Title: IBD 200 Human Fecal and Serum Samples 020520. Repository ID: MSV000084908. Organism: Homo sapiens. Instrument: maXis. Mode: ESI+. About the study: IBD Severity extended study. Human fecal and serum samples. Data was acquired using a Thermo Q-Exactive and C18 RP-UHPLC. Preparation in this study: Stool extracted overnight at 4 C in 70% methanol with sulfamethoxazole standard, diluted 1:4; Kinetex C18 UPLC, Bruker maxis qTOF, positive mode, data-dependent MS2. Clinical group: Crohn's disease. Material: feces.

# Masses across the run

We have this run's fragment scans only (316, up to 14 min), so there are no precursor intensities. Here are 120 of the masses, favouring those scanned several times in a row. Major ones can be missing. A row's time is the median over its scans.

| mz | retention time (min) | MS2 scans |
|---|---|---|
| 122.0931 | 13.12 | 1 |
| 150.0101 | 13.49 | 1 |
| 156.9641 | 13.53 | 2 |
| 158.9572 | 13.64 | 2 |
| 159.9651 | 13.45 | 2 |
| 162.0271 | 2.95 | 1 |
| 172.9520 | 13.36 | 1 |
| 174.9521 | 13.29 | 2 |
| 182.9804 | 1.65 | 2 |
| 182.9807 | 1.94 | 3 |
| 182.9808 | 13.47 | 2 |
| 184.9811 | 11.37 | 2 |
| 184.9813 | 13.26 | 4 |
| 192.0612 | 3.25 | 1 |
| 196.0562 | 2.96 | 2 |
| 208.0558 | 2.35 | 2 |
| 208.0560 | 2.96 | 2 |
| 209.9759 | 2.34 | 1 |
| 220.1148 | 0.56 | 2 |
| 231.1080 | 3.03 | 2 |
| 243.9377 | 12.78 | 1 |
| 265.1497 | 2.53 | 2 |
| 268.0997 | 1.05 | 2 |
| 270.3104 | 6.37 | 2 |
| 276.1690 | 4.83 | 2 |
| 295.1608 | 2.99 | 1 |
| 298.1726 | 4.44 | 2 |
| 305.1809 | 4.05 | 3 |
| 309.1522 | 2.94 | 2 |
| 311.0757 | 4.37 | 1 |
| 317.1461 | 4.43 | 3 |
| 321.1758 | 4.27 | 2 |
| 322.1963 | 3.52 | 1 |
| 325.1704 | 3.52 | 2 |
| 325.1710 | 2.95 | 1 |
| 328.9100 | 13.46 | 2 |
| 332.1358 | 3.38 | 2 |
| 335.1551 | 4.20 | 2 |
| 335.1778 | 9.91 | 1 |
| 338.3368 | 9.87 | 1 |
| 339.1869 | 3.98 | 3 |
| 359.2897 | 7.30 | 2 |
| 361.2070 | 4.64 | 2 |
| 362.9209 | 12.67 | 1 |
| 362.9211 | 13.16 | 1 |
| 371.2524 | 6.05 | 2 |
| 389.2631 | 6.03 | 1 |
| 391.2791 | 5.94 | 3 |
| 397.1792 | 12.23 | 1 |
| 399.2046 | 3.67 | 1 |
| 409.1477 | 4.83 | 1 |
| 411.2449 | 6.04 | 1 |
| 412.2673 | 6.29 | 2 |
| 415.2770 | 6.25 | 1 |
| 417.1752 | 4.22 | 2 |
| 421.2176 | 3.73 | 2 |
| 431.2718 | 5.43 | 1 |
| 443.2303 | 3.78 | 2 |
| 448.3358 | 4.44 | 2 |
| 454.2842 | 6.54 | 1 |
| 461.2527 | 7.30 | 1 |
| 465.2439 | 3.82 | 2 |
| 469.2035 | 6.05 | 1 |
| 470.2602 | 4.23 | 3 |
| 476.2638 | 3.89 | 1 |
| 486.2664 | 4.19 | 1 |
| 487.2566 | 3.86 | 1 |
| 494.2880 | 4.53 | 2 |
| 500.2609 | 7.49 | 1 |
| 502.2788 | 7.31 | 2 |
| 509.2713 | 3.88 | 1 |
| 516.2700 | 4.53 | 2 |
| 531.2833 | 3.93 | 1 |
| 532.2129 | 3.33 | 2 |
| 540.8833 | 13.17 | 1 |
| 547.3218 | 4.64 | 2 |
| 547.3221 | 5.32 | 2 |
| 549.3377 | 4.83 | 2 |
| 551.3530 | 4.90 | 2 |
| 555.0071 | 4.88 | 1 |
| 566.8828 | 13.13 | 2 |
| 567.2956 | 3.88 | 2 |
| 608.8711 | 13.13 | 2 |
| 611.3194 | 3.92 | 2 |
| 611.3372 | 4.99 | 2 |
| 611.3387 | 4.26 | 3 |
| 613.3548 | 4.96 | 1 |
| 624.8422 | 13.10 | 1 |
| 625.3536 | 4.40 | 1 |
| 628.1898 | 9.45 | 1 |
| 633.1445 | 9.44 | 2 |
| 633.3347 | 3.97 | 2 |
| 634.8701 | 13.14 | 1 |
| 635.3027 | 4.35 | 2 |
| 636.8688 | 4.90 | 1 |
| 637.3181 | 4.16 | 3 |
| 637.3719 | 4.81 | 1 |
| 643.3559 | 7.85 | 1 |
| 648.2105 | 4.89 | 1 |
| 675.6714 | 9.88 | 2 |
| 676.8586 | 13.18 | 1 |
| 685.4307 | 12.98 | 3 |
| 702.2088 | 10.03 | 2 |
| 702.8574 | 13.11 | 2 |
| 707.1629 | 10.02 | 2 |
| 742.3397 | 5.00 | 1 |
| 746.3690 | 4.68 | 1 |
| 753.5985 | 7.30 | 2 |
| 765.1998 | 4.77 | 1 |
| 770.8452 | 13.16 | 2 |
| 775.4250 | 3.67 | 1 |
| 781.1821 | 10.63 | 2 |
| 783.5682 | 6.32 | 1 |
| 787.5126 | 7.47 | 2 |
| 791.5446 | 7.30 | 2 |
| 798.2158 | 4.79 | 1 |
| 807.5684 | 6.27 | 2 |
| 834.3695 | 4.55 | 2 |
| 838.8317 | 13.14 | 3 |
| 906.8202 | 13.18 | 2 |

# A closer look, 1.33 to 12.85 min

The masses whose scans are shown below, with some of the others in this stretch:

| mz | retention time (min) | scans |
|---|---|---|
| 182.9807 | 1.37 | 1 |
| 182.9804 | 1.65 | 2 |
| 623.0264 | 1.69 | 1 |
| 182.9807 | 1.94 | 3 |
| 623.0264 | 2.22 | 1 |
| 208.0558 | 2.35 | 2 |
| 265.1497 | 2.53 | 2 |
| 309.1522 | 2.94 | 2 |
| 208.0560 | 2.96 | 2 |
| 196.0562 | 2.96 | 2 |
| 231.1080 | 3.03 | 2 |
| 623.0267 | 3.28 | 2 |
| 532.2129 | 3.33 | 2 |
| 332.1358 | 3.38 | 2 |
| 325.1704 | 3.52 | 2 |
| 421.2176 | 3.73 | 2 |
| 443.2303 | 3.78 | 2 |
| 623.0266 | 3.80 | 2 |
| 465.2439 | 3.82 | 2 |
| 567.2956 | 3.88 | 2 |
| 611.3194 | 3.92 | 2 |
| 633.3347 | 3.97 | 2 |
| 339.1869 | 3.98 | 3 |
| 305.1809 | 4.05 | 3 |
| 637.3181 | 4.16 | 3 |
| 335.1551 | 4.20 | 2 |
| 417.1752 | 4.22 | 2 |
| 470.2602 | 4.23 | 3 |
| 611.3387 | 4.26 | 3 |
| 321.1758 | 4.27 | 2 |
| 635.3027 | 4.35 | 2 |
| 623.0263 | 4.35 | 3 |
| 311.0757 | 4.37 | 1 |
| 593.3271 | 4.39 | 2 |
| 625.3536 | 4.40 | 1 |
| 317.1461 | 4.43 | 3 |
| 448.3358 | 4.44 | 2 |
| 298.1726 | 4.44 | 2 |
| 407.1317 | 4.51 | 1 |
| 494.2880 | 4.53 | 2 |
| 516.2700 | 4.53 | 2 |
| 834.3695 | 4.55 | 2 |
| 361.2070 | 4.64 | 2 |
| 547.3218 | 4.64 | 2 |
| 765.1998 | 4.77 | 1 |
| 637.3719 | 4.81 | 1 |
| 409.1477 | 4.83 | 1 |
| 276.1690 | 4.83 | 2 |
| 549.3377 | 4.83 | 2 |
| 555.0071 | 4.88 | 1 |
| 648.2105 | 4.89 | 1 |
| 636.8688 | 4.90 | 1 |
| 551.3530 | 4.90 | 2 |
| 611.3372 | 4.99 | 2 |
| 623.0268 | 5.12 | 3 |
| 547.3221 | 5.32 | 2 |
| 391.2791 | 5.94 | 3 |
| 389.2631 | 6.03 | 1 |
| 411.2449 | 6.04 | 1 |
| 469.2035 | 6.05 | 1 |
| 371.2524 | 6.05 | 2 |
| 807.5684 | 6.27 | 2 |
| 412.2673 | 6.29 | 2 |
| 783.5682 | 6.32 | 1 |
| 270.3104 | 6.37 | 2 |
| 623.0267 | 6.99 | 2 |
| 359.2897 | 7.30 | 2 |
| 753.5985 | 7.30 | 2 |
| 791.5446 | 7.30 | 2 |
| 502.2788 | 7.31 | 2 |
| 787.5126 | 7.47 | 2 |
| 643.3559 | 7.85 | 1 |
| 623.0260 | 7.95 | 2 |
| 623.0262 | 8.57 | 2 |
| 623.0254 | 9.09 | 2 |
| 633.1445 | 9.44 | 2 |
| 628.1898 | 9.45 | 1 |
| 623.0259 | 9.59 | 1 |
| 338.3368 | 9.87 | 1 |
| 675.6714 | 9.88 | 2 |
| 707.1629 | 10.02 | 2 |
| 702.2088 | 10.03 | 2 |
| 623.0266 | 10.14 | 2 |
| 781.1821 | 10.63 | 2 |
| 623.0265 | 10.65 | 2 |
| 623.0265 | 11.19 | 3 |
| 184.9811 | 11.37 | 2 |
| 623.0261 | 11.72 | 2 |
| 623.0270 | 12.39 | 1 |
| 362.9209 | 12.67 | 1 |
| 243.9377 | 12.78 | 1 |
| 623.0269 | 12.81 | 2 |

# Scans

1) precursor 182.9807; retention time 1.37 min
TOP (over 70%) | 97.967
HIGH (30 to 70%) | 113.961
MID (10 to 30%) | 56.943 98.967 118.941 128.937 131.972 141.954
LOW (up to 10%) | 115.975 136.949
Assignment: Likely inorganic or metal-containing ion. (p = 0.80)

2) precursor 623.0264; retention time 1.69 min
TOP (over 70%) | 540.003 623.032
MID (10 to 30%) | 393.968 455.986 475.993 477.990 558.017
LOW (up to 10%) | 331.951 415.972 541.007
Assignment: Likely inorganic or metal-containing ion. (p = 0.80)

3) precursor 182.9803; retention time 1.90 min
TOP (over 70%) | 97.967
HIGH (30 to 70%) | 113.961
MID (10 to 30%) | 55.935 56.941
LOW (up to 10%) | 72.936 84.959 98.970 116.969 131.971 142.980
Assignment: Likely inorganic or metal-containing ion. (p = 0.80)

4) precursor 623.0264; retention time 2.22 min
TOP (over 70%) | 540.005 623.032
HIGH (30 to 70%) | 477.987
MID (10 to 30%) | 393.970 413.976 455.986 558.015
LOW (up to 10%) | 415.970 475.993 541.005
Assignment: Likely inorganic or metal-containing ion. (p = 0.80)

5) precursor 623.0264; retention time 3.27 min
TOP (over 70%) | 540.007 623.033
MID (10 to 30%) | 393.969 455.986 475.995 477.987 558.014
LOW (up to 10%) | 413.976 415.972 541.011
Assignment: Likely inorganic or metal-containing ion. (p = 0.80)

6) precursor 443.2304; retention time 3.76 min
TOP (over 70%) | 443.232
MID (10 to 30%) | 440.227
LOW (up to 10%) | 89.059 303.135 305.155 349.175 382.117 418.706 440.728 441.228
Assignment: Ion formula probably C23H31N4O5+. This scan alone may not settle the call.

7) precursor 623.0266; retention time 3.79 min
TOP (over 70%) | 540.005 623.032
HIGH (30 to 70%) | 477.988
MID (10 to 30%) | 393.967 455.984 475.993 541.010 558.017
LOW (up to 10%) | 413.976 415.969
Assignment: Likely inorganic or metal-containing ion. (p = 0.80)

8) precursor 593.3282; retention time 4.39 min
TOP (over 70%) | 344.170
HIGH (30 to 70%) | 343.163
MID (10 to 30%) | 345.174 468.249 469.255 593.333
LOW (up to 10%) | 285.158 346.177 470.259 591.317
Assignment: Likely formula C33H44N4O6 ([M+H]+, ion C33H45N4O6+). This scan alone may not settle the call. (p = 0.82).
Ranked candidates for C33H44N4O6 [M+H]+: CCC1=C(C)C(=O)NC1CC1=NC(=Cc2[nH]c(CC3NC(=O)C(CC)C3C)c(C)c2CCC(=O)O)C(CCC(=O)O)=C1C (in silico) (10%); CCC=C(C)C(Cc1[nH]c(C=C2N=C(CC3NC(=O)C(C)=C3CC)C(C)=C2CCC(=O)O)c(CCC(=O)O)c1C)NC=O (3%); none of these (87%)
Fragment ions: m/z 469.255 C28H37O6+; m/z 593.333 C33H45N4O6+ precursor

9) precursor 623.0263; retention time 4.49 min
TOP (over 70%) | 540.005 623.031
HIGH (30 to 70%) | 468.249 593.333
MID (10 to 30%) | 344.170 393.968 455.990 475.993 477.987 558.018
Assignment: Likely inorganic or metal-containing ion. This scan alone may not settle the call. (p = 0.78)

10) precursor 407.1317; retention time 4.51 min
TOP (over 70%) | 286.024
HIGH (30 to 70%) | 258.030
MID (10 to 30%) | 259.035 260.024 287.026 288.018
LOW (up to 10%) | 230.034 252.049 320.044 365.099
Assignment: Likely Amlodipine metabolite M9, CCOC(=O)c1c(COCCN)nc(C)c(C(=O)OC)c1-c1ccccc1Cl (C20H23ClN2O5, [M+H]+). Some main peaks are unassigned, so the spectrum may be mixed.

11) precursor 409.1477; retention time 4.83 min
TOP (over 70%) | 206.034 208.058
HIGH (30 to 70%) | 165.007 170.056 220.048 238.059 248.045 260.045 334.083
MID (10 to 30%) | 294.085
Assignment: [M+H]+ of C20H25ClN2O5: amlodipine, CCOC(=O)C1=C(COCCN)NC(C)=C(C(=O)OC)C1c1ccccc1Cl. (p = 0.94).
Ranked candidates for C20H25ClN2O5 [M+H]+: amlodipine, CCOC(=O)C1=C(COCCN)NC(C)=C(C(=O)OC)C1c1ccccc1Cl (94%); none of these (6%)
Fragment ions: m/z 165.007 C4H6ClN2O3+; m/z 170.056 C5H13ClNO3+; m/z 260.045 C14H11ClNO2+; m/z 334.083 C17H17ClNO4+ (piece *C1=C(C(=O)OCC)C(c2ccccc2Cl)C(C(=O)OC)=C(C)N1)

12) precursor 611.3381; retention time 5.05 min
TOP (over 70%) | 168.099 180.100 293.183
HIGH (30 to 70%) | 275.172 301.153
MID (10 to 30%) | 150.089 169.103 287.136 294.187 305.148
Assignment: Likely formula C33H46N4O7 ([M+H]+, ion C33H47N4O7+). (p = 0.82).
Fragment ions: m/z 168.099 C4H14N3O4+

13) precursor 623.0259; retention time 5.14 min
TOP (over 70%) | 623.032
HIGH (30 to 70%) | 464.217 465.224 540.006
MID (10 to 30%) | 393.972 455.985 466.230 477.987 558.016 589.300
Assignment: Likely inorganic or metal-containing ion. This scan alone may not settle the call. (p = 0.77)

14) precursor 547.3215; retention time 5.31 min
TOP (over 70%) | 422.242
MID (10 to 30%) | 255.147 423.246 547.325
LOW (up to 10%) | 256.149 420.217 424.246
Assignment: Likely formula C32H42N4O4 ([M+H]+, ion C32H43N4O4+). (p = 0.80).
Fragment ions: m/z 422.242 C25H32N3O3+; m/z 547.325 C32H43N4O4+ precursor

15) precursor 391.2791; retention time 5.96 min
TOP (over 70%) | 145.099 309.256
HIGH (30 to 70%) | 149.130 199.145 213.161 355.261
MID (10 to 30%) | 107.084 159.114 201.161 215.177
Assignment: Tentatively 12-Ketolithocholic acid, CC(CCC(=O)O)C1CCC2C3CCC4CC(O)CCC4(C)C3CC(=O)C12C (C24H38O4, [M+H]+). Some main peaks are unassigned, so the spectrum may be mixed.

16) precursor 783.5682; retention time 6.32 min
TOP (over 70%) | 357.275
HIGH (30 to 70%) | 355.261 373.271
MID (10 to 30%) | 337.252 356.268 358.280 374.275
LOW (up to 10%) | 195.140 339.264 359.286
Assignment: Ion formula probably C48H77O8+. What was isolated is the M+2 isotope of that ion. (p = 0.59)

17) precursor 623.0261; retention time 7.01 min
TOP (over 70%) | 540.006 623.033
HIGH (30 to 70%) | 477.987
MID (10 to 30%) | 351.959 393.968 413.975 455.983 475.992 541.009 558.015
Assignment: Likely inorganic or metal-containing ion. (p = 0.80)

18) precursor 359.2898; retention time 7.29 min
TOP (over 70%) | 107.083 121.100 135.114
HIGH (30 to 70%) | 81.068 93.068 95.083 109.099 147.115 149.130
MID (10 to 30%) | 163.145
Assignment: Tentatively Lithocholic acid, CC(CCC(=O)O)C1CCC2C3CCC4CC(O)CCC4(C)C3CCC12C (C24H40O3, [M+H-H2O]+). Some main peaks are unassigned, so the spectrum may be mixed.

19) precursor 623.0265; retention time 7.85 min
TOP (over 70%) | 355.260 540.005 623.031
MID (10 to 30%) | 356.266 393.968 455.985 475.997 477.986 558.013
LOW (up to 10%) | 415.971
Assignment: Likely inorganic or metal-containing ion. This scan alone may not settle the call. (p = 0.78)

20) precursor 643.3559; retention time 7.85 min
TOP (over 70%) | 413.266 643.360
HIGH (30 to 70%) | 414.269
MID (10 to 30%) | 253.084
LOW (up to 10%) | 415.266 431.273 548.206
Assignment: Likely formula C38H52O7 ([M+Na]+, ion C38H52NaO7+). (p = 0.71)

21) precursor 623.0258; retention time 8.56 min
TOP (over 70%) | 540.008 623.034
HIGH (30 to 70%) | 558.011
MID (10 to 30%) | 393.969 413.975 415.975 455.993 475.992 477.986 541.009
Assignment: Likely inorganic or metal-containing ion. (p = 0.80)

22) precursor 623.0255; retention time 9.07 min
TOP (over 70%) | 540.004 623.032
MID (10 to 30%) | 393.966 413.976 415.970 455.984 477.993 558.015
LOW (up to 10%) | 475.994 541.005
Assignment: Likely inorganic or metal-containing ion. This scan alone may not settle the call. (p = 0.78)

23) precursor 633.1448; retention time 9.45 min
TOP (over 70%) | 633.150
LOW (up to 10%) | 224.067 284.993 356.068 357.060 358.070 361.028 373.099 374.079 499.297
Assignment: Ion formula probably C27H30NaO16+. This scan alone may not settle the call. (p = 0.69)

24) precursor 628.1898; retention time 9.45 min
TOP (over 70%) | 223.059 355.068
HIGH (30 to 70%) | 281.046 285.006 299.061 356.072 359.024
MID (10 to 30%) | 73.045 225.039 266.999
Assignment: Likely siloxane background ion. (p = 0.95)

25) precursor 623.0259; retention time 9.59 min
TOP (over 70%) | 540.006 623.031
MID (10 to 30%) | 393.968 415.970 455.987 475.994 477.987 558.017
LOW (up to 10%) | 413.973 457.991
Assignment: Likely inorganic or metal-containing ion. (p = 0.80)

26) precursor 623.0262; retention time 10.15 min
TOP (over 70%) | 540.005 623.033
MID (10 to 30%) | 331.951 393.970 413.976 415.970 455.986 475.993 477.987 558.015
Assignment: Likely inorganic or metal-containing ion. (p = 0.80)

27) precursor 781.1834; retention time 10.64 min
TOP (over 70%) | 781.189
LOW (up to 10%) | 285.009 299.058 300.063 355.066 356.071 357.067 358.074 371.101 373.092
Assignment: Likely siloxane background ion. This scan alone may not settle the call. (p = 0.93)

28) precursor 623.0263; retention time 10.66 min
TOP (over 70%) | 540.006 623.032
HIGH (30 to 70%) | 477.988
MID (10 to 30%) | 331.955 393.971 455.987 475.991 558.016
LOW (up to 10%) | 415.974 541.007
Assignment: Likely inorganic or metal-containing ion. (p = 0.80)

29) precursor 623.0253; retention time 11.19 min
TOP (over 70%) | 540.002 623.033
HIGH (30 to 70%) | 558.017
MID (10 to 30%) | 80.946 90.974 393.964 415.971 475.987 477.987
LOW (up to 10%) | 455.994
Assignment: Likely inorganic or metal-containing ion. (p = 0.80)

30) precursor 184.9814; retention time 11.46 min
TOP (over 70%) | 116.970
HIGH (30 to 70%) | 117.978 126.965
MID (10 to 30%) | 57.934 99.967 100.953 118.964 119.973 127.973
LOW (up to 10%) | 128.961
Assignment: Likely inorganic or metal-containing ion. (p = 0.80)

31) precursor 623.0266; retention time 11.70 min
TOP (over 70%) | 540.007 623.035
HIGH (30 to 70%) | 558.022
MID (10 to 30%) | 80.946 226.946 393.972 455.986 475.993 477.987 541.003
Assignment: Likely inorganic or metal-containing ion. This scan alone may not settle the call. (p = 0.78)

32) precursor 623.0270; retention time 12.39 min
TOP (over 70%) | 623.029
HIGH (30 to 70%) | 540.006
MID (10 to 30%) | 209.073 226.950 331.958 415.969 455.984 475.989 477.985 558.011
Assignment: Likely inorganic or metal-containing ion. This scan alone may not settle the call. (p = 0.76)

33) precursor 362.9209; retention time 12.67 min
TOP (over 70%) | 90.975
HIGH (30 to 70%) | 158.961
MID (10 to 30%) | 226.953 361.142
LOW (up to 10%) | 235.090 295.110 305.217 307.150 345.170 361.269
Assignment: Likely inorganic or metal-containing ion. (p = 0.80)

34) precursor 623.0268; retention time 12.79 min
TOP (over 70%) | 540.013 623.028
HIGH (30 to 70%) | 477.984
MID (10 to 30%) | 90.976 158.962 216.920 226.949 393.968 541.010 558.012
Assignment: Likely inorganic or metal-containing ion. This scan alone may not settle the call. (p = 0.76)

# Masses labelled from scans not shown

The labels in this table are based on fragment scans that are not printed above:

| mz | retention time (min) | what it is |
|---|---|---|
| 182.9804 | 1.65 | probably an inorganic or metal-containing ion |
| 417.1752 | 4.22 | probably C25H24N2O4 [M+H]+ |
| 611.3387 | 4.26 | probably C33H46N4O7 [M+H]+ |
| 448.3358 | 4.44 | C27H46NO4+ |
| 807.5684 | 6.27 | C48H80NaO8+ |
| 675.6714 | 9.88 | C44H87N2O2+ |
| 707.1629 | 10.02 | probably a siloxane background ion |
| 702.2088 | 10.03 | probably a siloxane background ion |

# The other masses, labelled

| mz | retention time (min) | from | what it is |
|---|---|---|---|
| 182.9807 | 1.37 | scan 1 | probably an inorganic or metal-containing ion |
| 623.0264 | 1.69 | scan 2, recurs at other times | probably an inorganic or metal-containing ion (perhaps background, or a peak's tail) |
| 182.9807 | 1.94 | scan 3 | probably an inorganic or metal-containing ion |
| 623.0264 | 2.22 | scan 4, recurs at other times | probably an inorganic or metal-containing ion (perhaps background, or a peak's tail) |
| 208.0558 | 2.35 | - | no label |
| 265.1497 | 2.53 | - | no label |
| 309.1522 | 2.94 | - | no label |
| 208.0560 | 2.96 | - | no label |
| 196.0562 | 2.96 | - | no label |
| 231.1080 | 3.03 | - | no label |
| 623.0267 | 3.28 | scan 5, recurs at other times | probably an inorganic or metal-containing ion (perhaps background, or a peak's tail) |
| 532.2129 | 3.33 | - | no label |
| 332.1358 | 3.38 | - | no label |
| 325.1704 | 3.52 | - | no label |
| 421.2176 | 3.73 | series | likely a PEG-type polymer or detergent, one of a series with steps of C2H4O |
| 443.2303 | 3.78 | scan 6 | tentatively C23H31N4O5+ |
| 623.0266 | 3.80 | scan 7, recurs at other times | probably an inorganic or metal-containing ion (perhaps background, or a peak's tail) |
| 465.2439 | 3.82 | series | likely a PEG-type polymer or detergent, one of a series with steps of C2H4O |
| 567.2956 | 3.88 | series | likely a PEG-type polymer or detergent, one of a series with steps of C2H4O |
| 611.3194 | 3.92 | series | likely a PEG-type polymer or detergent, one of a series with steps of C2H4O |
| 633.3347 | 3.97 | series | likely a PEG-type polymer or detergent, one of a series with steps of C2H4O |
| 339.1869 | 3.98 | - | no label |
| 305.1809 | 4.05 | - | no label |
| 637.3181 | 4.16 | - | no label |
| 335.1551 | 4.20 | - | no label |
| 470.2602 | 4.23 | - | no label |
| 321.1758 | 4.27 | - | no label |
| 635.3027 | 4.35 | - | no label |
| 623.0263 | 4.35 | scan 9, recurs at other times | probably an inorganic or metal-containing ion (perhaps background, or a peak's tail) |
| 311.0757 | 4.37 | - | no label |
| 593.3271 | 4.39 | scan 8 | probably C33H44N4O6 [M+H]+ |
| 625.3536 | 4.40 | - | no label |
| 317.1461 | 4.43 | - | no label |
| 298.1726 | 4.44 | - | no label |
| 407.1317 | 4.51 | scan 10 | likely Amlodipine metabolite M9, C20H23ClN2O5 [M+H]+ (the spectrum may be mixed) |
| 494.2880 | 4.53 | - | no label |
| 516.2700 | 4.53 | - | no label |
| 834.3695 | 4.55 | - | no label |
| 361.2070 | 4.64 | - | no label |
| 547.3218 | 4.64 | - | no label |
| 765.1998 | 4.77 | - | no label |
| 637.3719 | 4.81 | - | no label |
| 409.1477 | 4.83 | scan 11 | amlodipine, C20H25ClN2O5 [M+H]+ |
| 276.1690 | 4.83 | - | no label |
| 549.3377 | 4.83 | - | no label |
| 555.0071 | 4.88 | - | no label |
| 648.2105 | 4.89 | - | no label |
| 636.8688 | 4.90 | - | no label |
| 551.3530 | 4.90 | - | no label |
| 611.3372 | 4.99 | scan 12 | probably C33H46N4O7 [M+H]+ |
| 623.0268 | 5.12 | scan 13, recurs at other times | probably an inorganic or metal-containing ion (perhaps background, or a peak's tail) |
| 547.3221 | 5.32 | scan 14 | probably C32H42N4O4 [M+H]+ |
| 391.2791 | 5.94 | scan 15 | tentatively 12-Ketolithocholic acid, C24H38O4 [M+H]+ (the spectrum may be mixed) |
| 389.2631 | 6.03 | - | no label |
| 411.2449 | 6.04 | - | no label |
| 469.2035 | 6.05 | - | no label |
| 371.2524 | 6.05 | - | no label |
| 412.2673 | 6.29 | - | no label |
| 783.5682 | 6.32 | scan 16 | perhaps an isotope peak of C48H77O8+ |
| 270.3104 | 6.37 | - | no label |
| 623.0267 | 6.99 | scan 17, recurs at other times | probably an inorganic or metal-containing ion (perhaps background, or a peak's tail) |
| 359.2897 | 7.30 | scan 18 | tentatively Lithocholic acid, C24H40O3 [M+H-H2O]+ (the spectrum may be mixed) |
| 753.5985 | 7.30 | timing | probably [2M+H]+ of the molecule that gives 359.2897 (tentatively Lithocholic acid) |
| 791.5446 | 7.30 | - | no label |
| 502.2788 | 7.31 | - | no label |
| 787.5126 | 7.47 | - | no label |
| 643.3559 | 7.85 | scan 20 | probably C38H52O7 [M+Na]+ |
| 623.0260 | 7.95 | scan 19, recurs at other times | probably an inorganic or metal-containing ion (perhaps background, or a peak's tail) |
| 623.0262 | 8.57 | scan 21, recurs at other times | probably an inorganic or metal-containing ion (perhaps background, or a peak's tail) |
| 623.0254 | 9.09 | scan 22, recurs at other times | probably an inorganic or metal-containing ion (perhaps background, or a peak's tail) |
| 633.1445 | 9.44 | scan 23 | tentatively C27H30NaO16+ |
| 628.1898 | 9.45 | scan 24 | probably a siloxane background ion |
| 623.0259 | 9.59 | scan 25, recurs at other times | probably an inorganic or metal-containing ion (perhaps background, or a peak's tail) |
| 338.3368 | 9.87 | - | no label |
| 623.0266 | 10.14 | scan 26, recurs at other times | probably an inorganic or metal-containing ion (perhaps background, or a peak's tail) |
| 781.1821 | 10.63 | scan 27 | probably a siloxane background ion |
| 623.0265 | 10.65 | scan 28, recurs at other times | probably an inorganic or metal-containing ion (perhaps background, or a peak's tail) |
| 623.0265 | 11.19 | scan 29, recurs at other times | probably an inorganic or metal-containing ion (perhaps background, or a peak's tail) |
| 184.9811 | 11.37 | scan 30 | probably an inorganic or metal-containing ion |
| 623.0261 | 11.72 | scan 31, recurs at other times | probably an inorganic or metal-containing ion (perhaps background, or a peak's tail) |
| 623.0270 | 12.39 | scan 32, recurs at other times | probably an inorganic or metal-containing ion (perhaps background, or a peak's tail) |
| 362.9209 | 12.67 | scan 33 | probably an inorganic or metal-containing ion |
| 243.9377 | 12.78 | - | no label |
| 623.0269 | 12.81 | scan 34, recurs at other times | probably an inorganic or metal-containing ion (perhaps background, or a peak's tail) |

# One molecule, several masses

- At 7.30 min, 2 masses probably come from one molecule, tentatively Lithocholic acid (C24H40O3): 359.2897 [M+H-H2O]+ and 753.5985 [2M+H]+.